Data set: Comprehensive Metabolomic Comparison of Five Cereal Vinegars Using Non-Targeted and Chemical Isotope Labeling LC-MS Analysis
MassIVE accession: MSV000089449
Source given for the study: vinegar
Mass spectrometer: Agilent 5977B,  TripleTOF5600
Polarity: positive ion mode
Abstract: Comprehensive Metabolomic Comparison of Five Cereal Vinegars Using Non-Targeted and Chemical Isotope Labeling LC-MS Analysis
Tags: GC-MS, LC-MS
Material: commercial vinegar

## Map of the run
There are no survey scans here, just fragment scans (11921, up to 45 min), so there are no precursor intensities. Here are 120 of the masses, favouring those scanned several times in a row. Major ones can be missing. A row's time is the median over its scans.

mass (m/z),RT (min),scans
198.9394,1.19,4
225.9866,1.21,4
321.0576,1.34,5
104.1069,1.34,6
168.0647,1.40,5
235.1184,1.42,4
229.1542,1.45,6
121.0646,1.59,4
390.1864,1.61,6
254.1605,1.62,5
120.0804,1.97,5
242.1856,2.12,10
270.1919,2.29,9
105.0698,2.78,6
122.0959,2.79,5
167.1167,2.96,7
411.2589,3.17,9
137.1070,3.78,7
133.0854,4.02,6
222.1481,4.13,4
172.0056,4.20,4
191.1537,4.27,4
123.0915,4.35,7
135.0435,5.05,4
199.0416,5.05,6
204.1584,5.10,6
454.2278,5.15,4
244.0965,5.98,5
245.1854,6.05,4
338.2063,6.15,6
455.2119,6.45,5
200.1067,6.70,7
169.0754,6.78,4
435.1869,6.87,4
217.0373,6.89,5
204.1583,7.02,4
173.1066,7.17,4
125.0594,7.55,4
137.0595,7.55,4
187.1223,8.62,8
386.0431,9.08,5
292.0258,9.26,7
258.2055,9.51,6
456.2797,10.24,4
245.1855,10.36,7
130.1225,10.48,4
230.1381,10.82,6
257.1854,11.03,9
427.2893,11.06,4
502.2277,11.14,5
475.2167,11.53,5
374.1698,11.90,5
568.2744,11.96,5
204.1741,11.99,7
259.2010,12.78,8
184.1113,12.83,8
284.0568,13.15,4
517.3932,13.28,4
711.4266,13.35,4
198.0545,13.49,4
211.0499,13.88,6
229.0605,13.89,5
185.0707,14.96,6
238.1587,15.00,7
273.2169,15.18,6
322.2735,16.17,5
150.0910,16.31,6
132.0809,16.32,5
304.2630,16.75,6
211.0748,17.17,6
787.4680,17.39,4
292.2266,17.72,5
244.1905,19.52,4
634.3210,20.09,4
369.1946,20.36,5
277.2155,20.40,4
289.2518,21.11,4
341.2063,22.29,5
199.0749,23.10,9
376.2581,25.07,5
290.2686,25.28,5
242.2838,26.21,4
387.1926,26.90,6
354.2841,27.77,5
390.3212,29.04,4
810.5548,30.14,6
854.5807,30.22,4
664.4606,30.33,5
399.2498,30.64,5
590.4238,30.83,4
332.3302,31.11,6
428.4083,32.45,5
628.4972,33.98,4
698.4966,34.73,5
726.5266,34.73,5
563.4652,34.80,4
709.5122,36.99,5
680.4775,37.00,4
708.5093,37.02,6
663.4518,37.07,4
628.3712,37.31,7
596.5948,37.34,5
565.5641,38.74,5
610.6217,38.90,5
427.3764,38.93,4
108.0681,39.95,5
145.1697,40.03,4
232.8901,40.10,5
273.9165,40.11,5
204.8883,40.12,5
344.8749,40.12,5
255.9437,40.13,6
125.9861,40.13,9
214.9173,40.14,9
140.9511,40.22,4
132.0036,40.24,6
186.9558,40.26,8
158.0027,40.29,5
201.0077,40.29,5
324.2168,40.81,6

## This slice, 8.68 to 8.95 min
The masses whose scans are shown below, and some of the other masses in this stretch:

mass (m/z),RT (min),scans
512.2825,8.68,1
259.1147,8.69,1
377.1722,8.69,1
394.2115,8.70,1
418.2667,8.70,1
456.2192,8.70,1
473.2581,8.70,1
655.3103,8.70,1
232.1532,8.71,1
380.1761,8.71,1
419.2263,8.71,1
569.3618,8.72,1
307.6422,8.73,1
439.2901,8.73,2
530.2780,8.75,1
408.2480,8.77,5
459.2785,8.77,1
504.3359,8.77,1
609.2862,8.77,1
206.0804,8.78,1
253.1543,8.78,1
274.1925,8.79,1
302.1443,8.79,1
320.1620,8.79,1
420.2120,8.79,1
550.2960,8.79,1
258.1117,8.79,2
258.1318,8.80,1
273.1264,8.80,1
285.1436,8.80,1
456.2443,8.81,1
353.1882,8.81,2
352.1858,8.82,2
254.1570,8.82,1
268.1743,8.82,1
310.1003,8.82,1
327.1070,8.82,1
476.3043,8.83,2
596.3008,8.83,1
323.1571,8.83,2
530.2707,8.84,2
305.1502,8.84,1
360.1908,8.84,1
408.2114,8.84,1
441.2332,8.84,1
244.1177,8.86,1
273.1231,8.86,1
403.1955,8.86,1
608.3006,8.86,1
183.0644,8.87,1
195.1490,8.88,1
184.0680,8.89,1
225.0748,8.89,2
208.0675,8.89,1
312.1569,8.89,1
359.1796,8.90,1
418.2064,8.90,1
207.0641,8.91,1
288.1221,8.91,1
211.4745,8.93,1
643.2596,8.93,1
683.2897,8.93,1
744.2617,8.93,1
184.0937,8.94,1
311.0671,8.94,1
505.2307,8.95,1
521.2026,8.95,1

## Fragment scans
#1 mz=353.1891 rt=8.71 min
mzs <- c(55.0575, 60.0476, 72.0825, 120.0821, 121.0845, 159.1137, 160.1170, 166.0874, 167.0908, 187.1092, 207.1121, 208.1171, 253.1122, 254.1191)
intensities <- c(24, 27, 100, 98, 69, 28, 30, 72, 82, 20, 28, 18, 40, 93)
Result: Fragments with one fitting formula: 166.0874 C9H12NO2+.

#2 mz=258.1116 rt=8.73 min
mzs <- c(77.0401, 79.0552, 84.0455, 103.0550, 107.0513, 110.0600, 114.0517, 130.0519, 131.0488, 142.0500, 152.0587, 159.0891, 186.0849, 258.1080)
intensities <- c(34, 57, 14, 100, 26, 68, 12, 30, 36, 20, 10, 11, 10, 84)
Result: Formula candidates: C15H16NO3+ 0.96. Top candidate: [M+H]+ of C15H15NO3. If C15H16NO3+: fragment formulas: 142.0500 C6H8NO3+, 131.0488 C9H7O+, 110.0600 C6H8NO+, 103.0550 C8H7+, 84.0455 C4H6NO+, 79.0552 C6H7+.

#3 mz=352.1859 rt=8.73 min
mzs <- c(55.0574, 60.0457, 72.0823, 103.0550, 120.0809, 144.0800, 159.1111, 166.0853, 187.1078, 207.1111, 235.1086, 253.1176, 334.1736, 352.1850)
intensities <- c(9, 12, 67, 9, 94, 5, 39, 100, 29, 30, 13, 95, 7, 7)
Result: [M+H]+ of C17H25N3O5; probably Val-Ser-Phe, CC(C)C(N)C(=O)NC(CO)C(=O)NC(Cc1ccccc1)C(=O)O or a near isomer. Estimated probability 0.74.
Peak formulas, by exact mass: m/z 352.1850 C17H26N3O5+ precursor; m/z 253.1176 C12H17N2O4+ (loss of C5H9NO); m/z 235.1086 C12H15N2O3+; m/z 187.1078 C8H15N2O3+; m/z 166.0853 C9H12NO2+; m/z 144.0800 C10H10N+; m/z 120.0809 C8H10N+; m/z 103.0550 C8H7+

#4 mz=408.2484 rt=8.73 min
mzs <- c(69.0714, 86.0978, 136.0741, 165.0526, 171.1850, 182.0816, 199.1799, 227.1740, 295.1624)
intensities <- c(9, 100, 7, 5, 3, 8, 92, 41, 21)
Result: Ion formula C21H34N3O5+; adduct and structure open. Estimated probability 1.00. Likely class: Polypeptides.
Peak formulas, by exact mass: m/z 227.1740 C12H23N2O2+; m/z 199.1799 C11H23N2O+; m/z 182.0816 C9H12NO3+

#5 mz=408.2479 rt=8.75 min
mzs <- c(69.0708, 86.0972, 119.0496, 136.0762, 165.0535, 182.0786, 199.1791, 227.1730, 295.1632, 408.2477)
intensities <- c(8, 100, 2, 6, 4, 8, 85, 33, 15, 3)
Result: [M+H]+ of C21H33N3O5; a weak lead is Ile-Ile-Tyr, CCC(C)C(N)C(=O)NC(C(=O)NC(Cc1ccc(O)cc1)C(=O)O)C(C)CC or something close to it.

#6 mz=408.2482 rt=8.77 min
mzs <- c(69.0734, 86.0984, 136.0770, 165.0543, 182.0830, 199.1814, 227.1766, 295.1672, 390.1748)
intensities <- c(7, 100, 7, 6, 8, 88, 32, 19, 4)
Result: Ion formula C21H34N3O5+; adduct and structure open. Estimated probability 1.00. Likely class: Polypeptides.
Peak formulas, by exact mass: m/z 295.1672 C15H23N2O4+; m/z 227.1766 C12H23N2O2+; m/z 199.1814 C11H23N2O+; m/z 165.0543 C9H9O3+

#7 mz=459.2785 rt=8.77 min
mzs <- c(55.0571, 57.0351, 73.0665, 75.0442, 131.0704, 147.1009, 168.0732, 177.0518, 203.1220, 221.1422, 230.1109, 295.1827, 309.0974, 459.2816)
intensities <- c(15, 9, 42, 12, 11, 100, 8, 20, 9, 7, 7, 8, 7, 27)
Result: Ion formula C20H43O11+; adduct and structure open. Another ion of the same compound would help confirm this. Estimated probability 0.97.
Peak formulas, by exact mass: m/z 459.2816 C20H43O11+ precursor; m/z 147.1009 C7H15O3+; m/z 131.0704 C6H11O3+; m/z 75.0442 C3H7O2+

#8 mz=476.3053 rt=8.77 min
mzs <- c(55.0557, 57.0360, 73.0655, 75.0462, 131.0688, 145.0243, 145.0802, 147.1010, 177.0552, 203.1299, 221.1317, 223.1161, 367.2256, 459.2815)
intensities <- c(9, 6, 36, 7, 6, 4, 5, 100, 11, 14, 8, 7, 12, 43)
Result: Ion C20H46NO11+, likely [M+NH4]+ of C20H42O11; structure open. Estimated probability 0.96.
Peak formulas, by exact mass: m/z 459.2815 C20H43O11+ (loss of NH3); m/z 221.1317 C17H17+; m/z 203.1299 C13H17NO+•; m/z 177.0552 C10H9O3+; m/z 147.1010 C7H15O3+; m/z 73.0655 C4H9O+

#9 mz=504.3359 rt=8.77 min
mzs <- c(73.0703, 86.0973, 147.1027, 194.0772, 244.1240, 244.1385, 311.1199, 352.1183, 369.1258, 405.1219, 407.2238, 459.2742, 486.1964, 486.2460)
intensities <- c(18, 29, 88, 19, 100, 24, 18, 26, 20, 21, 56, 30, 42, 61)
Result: Fragments with one fitting formula: 86.0973 C5H12N+. Possible markers: 86.0973 (leucine or isoleucine immonium).

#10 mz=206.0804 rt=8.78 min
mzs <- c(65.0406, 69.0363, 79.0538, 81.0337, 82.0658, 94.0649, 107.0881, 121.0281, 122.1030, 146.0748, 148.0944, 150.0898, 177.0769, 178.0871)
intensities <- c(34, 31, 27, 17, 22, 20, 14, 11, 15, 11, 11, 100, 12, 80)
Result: Tentative composition C11H12NO3+. The call may need more than this one scan. Much of the strong signal is not assigned to this ion.

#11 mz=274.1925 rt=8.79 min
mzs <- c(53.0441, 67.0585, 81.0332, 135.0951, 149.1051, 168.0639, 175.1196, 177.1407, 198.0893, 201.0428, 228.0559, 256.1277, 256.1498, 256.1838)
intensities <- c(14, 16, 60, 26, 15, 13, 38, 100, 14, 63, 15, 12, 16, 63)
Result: Losses from the precursor: H2O to 256.1838.

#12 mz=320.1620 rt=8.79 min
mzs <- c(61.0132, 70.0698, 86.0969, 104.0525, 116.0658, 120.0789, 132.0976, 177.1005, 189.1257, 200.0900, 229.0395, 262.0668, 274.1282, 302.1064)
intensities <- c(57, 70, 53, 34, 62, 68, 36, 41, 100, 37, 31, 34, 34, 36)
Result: Fragments with one fitting formula: 86.0969 C5H12N+. Possible markers: 86.0969 (leucine or isoleucine immonium).

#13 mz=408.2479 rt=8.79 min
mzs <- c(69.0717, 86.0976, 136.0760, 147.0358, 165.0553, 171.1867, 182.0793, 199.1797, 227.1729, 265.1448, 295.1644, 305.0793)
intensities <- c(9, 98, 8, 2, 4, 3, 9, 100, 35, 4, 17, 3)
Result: [M+H]+ of C21H33N3O5; a weak lead is Ile-Ile-Tyr, CCC(C)C(N)C(=O)NC(C(=O)NC(Cc1ccc(O)cc1)C(=O)O)C(C)CC or something close to it. Estimated probability 0.53.
Peak formulas, by exact mass: m/z 295.1644 C15H23N2O4+; m/z 265.1448 C15H21O4+; m/z 199.1797 C11H23N2O+; m/z 136.0760 C8H10NO+; m/z 86.0976 C5H12N+
Possible structures for C21H33N3O5 [M+H]+ (probability): Ile-Ile-Tyr, CCC(C)C(N)C(=O)NC(C(=O)NC(Cc1ccc(O)cc1)C(=O)O)C(C)CC 11%; Ile-Leu-Tyr, CCC(C)C(N)C(=O)NC(CC(C)C)C(=O)NC(Cc1ccc(O)cc1)C(=O)O 8%; Leu-Leu-Tyr, CC(C)CC(N)C(=O)NC(CC(C)C)C(=O)NC(Cc1ccc(O)cc1)C(=O)O 6%; Leu-Ile-Tyr, CCC(C)C(NC(=O)C(N)CC(C)C)C(=O)NC(Cc1ccc(O)cc1)C(=O)O 6%; none of these 69%

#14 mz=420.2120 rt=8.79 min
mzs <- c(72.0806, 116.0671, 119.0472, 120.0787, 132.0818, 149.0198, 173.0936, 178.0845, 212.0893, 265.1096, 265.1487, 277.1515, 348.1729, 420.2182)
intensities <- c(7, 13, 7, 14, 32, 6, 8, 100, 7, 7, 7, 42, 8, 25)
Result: Fragments with one fitting formula: 132.0818 C9H10N+, 72.0806 C4H10N+.

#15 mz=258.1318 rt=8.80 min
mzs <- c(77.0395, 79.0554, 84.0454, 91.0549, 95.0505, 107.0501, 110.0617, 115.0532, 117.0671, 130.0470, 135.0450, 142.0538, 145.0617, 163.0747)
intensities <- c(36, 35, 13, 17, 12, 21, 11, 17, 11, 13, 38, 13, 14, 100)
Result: Fragments with one fitting formula: 91.0549 C7H7+, 79.0554 C6H7+, 77.0395 C6H5+. Possible markers: 91.0549 (benzyl or tropylium). Formula candidates: C12H20NO5+ 0.40.

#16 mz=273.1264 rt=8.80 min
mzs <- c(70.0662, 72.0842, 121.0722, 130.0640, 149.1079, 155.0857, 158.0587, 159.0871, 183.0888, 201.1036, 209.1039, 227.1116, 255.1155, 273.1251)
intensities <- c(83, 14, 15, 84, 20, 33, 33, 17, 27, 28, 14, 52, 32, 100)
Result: Losses from the precursor: H2O to 255.1155. Fragments with one fitting formula: 155.0857 C12H11+, 70.0662 C4H8N+. Possible markers: 70.0662 (proline immonium).

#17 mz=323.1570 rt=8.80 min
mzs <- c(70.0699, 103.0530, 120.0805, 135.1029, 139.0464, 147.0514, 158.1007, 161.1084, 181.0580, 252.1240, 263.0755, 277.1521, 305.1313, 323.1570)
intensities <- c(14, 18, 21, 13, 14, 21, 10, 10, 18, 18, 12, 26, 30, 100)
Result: Losses from the precursor: CH2O2 to 277.1521. Fragments with one fitting formula: 120.0805 C8H10N+. Possible markers: 120.0805 (phenylalanine immonium).

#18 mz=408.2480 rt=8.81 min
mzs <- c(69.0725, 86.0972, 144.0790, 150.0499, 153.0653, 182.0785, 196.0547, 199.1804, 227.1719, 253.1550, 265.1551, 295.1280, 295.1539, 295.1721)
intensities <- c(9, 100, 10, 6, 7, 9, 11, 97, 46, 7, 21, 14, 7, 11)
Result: [M+H]+ of C21H33N3O5; a weak lead is Ile-Ile-Tyr, CCC(C)C(N)C(=O)NC(C(=O)NC(Cc1ccc(O)cc1)C(=O)O)C(C)CC or something close to it. Estimated probability 0.52.
Peak formulas, by exact mass: m/z 295.1539 C16H23O5+; m/z 295.1280 C14H19N2O5+; m/z 265.1551 C14H21N2O3+; m/z 253.1550 C13H21N2O3+; m/z 199.1804 C11H23N2O+; m/z 182.0785 C4H12N3O5+; m/z 153.0653 C7H9N2O2+; m/z 150.0499 C3H8N3O4+; m/z 86.0972 C5H12N+
Possible structures for C21H33N3O5 [M+H]+ (probability): Ile-Ile-Tyr, CCC(C)C(N)C(=O)NC(C(=O)NC(Cc1ccc(O)cc1)C(=O)O)C(C)CC 11%; Ile-Leu-Tyr, CCC(C)C(N)C(=O)NC(CC(C)C)C(=O)NC(Cc1ccc(O)cc1)C(=O)O 8%; Leu-Leu-Tyr, CC(C)CC(N)C(=O)NC(CC(C)C)C(=O)NC(Cc1ccc(O)cc1)C(=O)O 6%; Leu-Ile-Tyr, CCC(C)C(NC(=O)C(N)CC(C)C)C(=O)NC(Cc1ccc(O)cc1)C(=O)O 6%; none of these 69%

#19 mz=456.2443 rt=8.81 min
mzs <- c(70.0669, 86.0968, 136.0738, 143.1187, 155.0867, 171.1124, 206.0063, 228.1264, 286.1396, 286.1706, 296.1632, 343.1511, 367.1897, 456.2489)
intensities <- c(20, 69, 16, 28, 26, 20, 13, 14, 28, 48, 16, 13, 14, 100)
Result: Tentative composition C20H34N5O7+. The call may need more than this one scan. Estimated probability 0.82.
Peak formulas, by exact mass: m/z 456.2489 C20H34N5O7+ precursor; m/z 343.1511 C15H23N2O7+; m/z 286.1706 C8H24N5O6+; m/z 286.1396 C12H20N3O5+; m/z 228.1264 C14H16N2O+•; m/z 171.1124 C8H15N2O2+; m/z 155.0867 C12H11+; m/z 143.1187 C7H15N2O+; m/z 86.0968 C5H12N+

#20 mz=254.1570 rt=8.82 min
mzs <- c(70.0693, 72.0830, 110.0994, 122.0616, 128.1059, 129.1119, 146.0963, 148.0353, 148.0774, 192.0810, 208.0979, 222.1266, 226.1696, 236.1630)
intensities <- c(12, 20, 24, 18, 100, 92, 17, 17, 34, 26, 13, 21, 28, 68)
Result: Tentative composition C13H21N2O3+. What was isolated is the M+1 isotope of that ion.

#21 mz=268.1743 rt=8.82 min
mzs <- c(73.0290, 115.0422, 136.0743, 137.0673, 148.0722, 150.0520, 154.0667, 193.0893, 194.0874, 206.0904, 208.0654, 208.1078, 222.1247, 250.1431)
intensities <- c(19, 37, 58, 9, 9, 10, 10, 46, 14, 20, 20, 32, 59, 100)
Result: Ion formula C11H26NO6+; adduct and structure open. This scan alone may not settle the call.

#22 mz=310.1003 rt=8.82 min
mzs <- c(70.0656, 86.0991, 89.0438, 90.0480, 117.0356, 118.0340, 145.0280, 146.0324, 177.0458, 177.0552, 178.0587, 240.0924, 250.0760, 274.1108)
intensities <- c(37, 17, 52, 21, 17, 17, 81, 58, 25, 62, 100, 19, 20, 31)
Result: Losses from the precursor: C5H8O4 to 178.0587. Fragments with one fitting formula: 70.0656 C4H8N+. Possible markers: 70.0656 (proline immonium).

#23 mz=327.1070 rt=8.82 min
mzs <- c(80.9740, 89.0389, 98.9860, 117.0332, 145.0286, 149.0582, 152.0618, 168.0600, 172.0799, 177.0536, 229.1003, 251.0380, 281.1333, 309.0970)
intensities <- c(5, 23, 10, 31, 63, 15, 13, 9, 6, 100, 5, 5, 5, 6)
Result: Ion C15H19O8+, likely [M+H]+ of C15H18O8; structure open. Estimated probability 0.80. Likely class: Cinnamic acids and derivatives.
Peak formulas, by exact mass: m/z 309.0970 C15H17O7+ (loss of H2O); m/z 177.0536 C10H9O3+; m/z 152.0618 C12H8+•; m/z 145.0286 C9H5O2+; m/z 117.0332 C8H5O+; m/z 89.0389 C7H5+
Possible structures for C15H18O8 [M+H]+ (probability): COc1cc(C=CC(=O)OC2C(O)COC(O)C2O)ccc1O 15%; 5-O-(trans-feruloyl)-arabinofuranose, COc1cc(C=CC(=O)OCC2OC(O)C(O)C2O)ccc1O 11%; COc1cc(C=CC(=O)OC(C(O)C=O)C(O)CO)ccc1O 9%; COc1cc(C=CC(=O)OCC(=O)C(O)C(O)CO)ccc1O 6%; COc1cc(C=CC(=O)OC2OCC(O)C(O)C2O)ccc1O 6%; none of these 53%

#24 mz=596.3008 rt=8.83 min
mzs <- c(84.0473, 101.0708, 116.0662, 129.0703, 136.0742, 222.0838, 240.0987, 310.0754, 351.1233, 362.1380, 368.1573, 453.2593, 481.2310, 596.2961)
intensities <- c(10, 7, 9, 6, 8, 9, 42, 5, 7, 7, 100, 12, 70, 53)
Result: Fragments with one fitting formula: 129.0703 C10H9+, 101.0708 C4H9N2O+.

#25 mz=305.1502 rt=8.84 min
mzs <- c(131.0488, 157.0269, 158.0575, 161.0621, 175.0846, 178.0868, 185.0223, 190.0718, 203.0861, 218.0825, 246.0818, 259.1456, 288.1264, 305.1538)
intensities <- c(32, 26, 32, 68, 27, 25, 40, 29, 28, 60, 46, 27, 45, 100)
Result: Losses from the precursor: CH2O2 to 259.1456.

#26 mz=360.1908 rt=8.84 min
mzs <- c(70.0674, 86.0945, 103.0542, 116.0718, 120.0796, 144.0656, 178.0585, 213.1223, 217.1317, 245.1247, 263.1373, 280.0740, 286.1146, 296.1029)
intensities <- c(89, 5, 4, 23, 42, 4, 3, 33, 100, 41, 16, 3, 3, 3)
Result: Ion formula C19H26N3O4+; adduct and structure open. This scan alone may not settle the call.

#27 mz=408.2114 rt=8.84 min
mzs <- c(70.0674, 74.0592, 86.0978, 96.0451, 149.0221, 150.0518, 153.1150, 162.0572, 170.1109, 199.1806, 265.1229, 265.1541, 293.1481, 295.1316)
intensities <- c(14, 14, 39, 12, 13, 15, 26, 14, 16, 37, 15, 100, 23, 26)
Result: Fragments with one fitting formula: 96.0451 C5H6NO+, 74.0592 C3H8NO+.

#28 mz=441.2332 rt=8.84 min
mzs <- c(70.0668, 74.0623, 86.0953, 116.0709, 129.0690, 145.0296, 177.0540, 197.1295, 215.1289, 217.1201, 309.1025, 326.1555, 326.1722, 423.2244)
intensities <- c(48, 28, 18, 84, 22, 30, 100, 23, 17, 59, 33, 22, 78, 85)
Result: Tentative composition C20H33N4O7+. Estimated probability 0.58.
Peak formulas, by exact mass: m/z 423.2244 C20H31N4O6+ (loss of H2O); m/z 326.1722 C15H24N3O5+; m/z 217.1201 C12H15N3O+•; m/z 197.1295 C10H17N2O2+; m/z 177.0540 C10H9O3+; m/z 145.0296 C9H5O2+; m/z 129.0690 C10H9+; m/z 116.0709 C5H10NO2+

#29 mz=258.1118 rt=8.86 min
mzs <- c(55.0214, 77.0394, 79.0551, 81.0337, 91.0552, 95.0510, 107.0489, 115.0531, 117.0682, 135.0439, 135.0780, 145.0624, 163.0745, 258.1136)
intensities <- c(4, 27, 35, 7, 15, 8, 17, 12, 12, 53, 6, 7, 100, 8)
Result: Ion formula C15H16NO3+; adduct and structure open. Estimated probability 0.96.
Peak formulas, by exact mass: m/z 258.1136 C15H16NO3+ precursor; m/z 163.0745 C10H11O2+ (loss of C5H5NO); m/z 135.0439 C8H7O2+; m/z 107.0489 C7H7O+; m/z 91.0552 C7H7+; m/z 81.0337 C5H5O+; m/z 79.0551 C6H7+; m/z 77.0394 C6H5+

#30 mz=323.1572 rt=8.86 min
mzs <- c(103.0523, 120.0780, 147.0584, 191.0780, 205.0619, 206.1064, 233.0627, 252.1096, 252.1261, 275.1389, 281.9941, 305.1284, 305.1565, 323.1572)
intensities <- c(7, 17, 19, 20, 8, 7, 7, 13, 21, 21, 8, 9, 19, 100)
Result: Losses from the precursor: C8H13NO5 to 120.0780.

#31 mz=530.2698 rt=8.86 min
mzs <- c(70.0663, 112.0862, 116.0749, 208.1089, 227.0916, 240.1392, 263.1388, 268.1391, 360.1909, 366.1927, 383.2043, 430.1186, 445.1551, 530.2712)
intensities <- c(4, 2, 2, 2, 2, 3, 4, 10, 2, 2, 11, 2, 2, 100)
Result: Fragments with one fitting formula: 70.0663 C4H8N+. Possible markers: 70.0663 (proline immonium).

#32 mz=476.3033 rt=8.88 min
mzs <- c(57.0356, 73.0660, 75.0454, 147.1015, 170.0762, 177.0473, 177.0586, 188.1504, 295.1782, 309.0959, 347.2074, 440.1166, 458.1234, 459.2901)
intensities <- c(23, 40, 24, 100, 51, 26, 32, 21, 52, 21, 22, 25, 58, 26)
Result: Tentative composition C20H46NO11+. This scan alone may not settle the call.

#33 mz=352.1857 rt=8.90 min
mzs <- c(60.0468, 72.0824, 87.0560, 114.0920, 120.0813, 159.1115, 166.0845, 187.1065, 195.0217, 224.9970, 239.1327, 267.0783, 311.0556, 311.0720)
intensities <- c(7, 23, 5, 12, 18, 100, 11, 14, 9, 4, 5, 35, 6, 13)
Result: Ion C17H26N3O5+, likely [M+H]+ of C17H25N3O5; structure open.

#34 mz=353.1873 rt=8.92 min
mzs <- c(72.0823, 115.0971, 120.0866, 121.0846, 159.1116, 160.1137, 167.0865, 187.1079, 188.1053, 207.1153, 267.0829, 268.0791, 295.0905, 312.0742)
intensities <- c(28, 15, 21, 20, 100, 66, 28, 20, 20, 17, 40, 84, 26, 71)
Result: Tentative composition C17H26N3O5+. What was isolated is the M+1 isotope of that ion.

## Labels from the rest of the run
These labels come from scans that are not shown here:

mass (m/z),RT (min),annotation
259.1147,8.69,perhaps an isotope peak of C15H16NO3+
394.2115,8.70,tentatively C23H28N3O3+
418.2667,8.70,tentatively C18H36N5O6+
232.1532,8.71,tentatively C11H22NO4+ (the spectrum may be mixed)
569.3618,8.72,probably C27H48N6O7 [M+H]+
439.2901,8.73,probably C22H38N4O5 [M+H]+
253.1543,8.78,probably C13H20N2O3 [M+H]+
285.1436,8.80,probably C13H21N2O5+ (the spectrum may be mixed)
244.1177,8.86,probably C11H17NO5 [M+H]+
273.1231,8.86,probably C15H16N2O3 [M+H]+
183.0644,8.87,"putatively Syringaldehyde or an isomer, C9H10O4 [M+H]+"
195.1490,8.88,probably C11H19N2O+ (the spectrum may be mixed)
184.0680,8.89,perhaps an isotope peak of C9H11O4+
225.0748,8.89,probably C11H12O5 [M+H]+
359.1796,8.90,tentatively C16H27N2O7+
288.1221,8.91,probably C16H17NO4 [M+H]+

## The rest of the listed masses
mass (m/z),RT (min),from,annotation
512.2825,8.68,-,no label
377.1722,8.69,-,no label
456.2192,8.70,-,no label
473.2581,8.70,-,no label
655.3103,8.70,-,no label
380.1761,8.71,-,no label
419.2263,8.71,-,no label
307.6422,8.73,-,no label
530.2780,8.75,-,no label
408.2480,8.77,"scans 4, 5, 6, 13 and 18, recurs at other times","tentatively Ile-Ile-Tyr or an isomer, C21H33N3O5 [M+H]+ (perhaps background, or a peak's tail)"
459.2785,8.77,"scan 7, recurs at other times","probably C20H43O11+ (perhaps background, or a peak's tail)"
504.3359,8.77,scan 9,no label
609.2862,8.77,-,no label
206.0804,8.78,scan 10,tentatively C11H12NO3+ (the spectrum may be mixed)
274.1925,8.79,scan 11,no label
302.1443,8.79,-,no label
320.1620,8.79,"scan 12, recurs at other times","no label (perhaps background, or a peak's tail)"
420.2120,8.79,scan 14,no label
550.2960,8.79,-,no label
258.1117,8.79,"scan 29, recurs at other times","C15H16NO3+ (perhaps background, or a peak's tail)"
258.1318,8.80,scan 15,no label
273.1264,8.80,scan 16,no label
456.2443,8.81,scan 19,tentatively C20H34N5O7+
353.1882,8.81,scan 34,perhaps an isotope peak of C17H26N3O5+
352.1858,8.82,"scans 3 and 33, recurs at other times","likely Val-Ser-Phe or an isomer, C17H25N3O5 [M+H]+ (perhaps background, or a peak's tail)"
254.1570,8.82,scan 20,perhaps an isotope peak of C13H21N2O3+
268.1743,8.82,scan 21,probably C11H26NO6+
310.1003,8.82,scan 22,no label
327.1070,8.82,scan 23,probably C15H18O8 [M+H]+
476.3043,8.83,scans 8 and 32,probably C20H42O11 [M+NH4]+
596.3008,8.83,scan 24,no label
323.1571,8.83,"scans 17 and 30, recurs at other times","no label (perhaps background, or a peak's tail)"
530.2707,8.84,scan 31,no label
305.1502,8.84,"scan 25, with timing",probably [M+NH4]+ of the molecule that gives 288.1221 (C16H17NO4)
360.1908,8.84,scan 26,probably C19H26N3O4+
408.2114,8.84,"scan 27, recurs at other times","no label (perhaps background, or a peak's tail)"
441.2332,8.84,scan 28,tentatively C20H33N4O7+
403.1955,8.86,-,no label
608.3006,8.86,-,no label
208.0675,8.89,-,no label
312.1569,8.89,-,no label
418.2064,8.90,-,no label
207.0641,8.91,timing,probably [M+H-H2O]+ of the molecule that gives 225.0748 (C11H12O5)
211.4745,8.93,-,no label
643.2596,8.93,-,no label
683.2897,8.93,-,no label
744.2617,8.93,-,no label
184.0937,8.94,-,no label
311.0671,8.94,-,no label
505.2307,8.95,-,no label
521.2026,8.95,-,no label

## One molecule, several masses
- At 8.89 min, 2 masses probably come from one molecule, C11H12O5: 225.0748 [M+H]+ and 207.0641 [M+H-H2O]+.
- At 8.91 min, 2 masses probably come from one molecule, C16H17NO4: 288.1221 [M+H]+ and 305.1502 [M+NH4]+.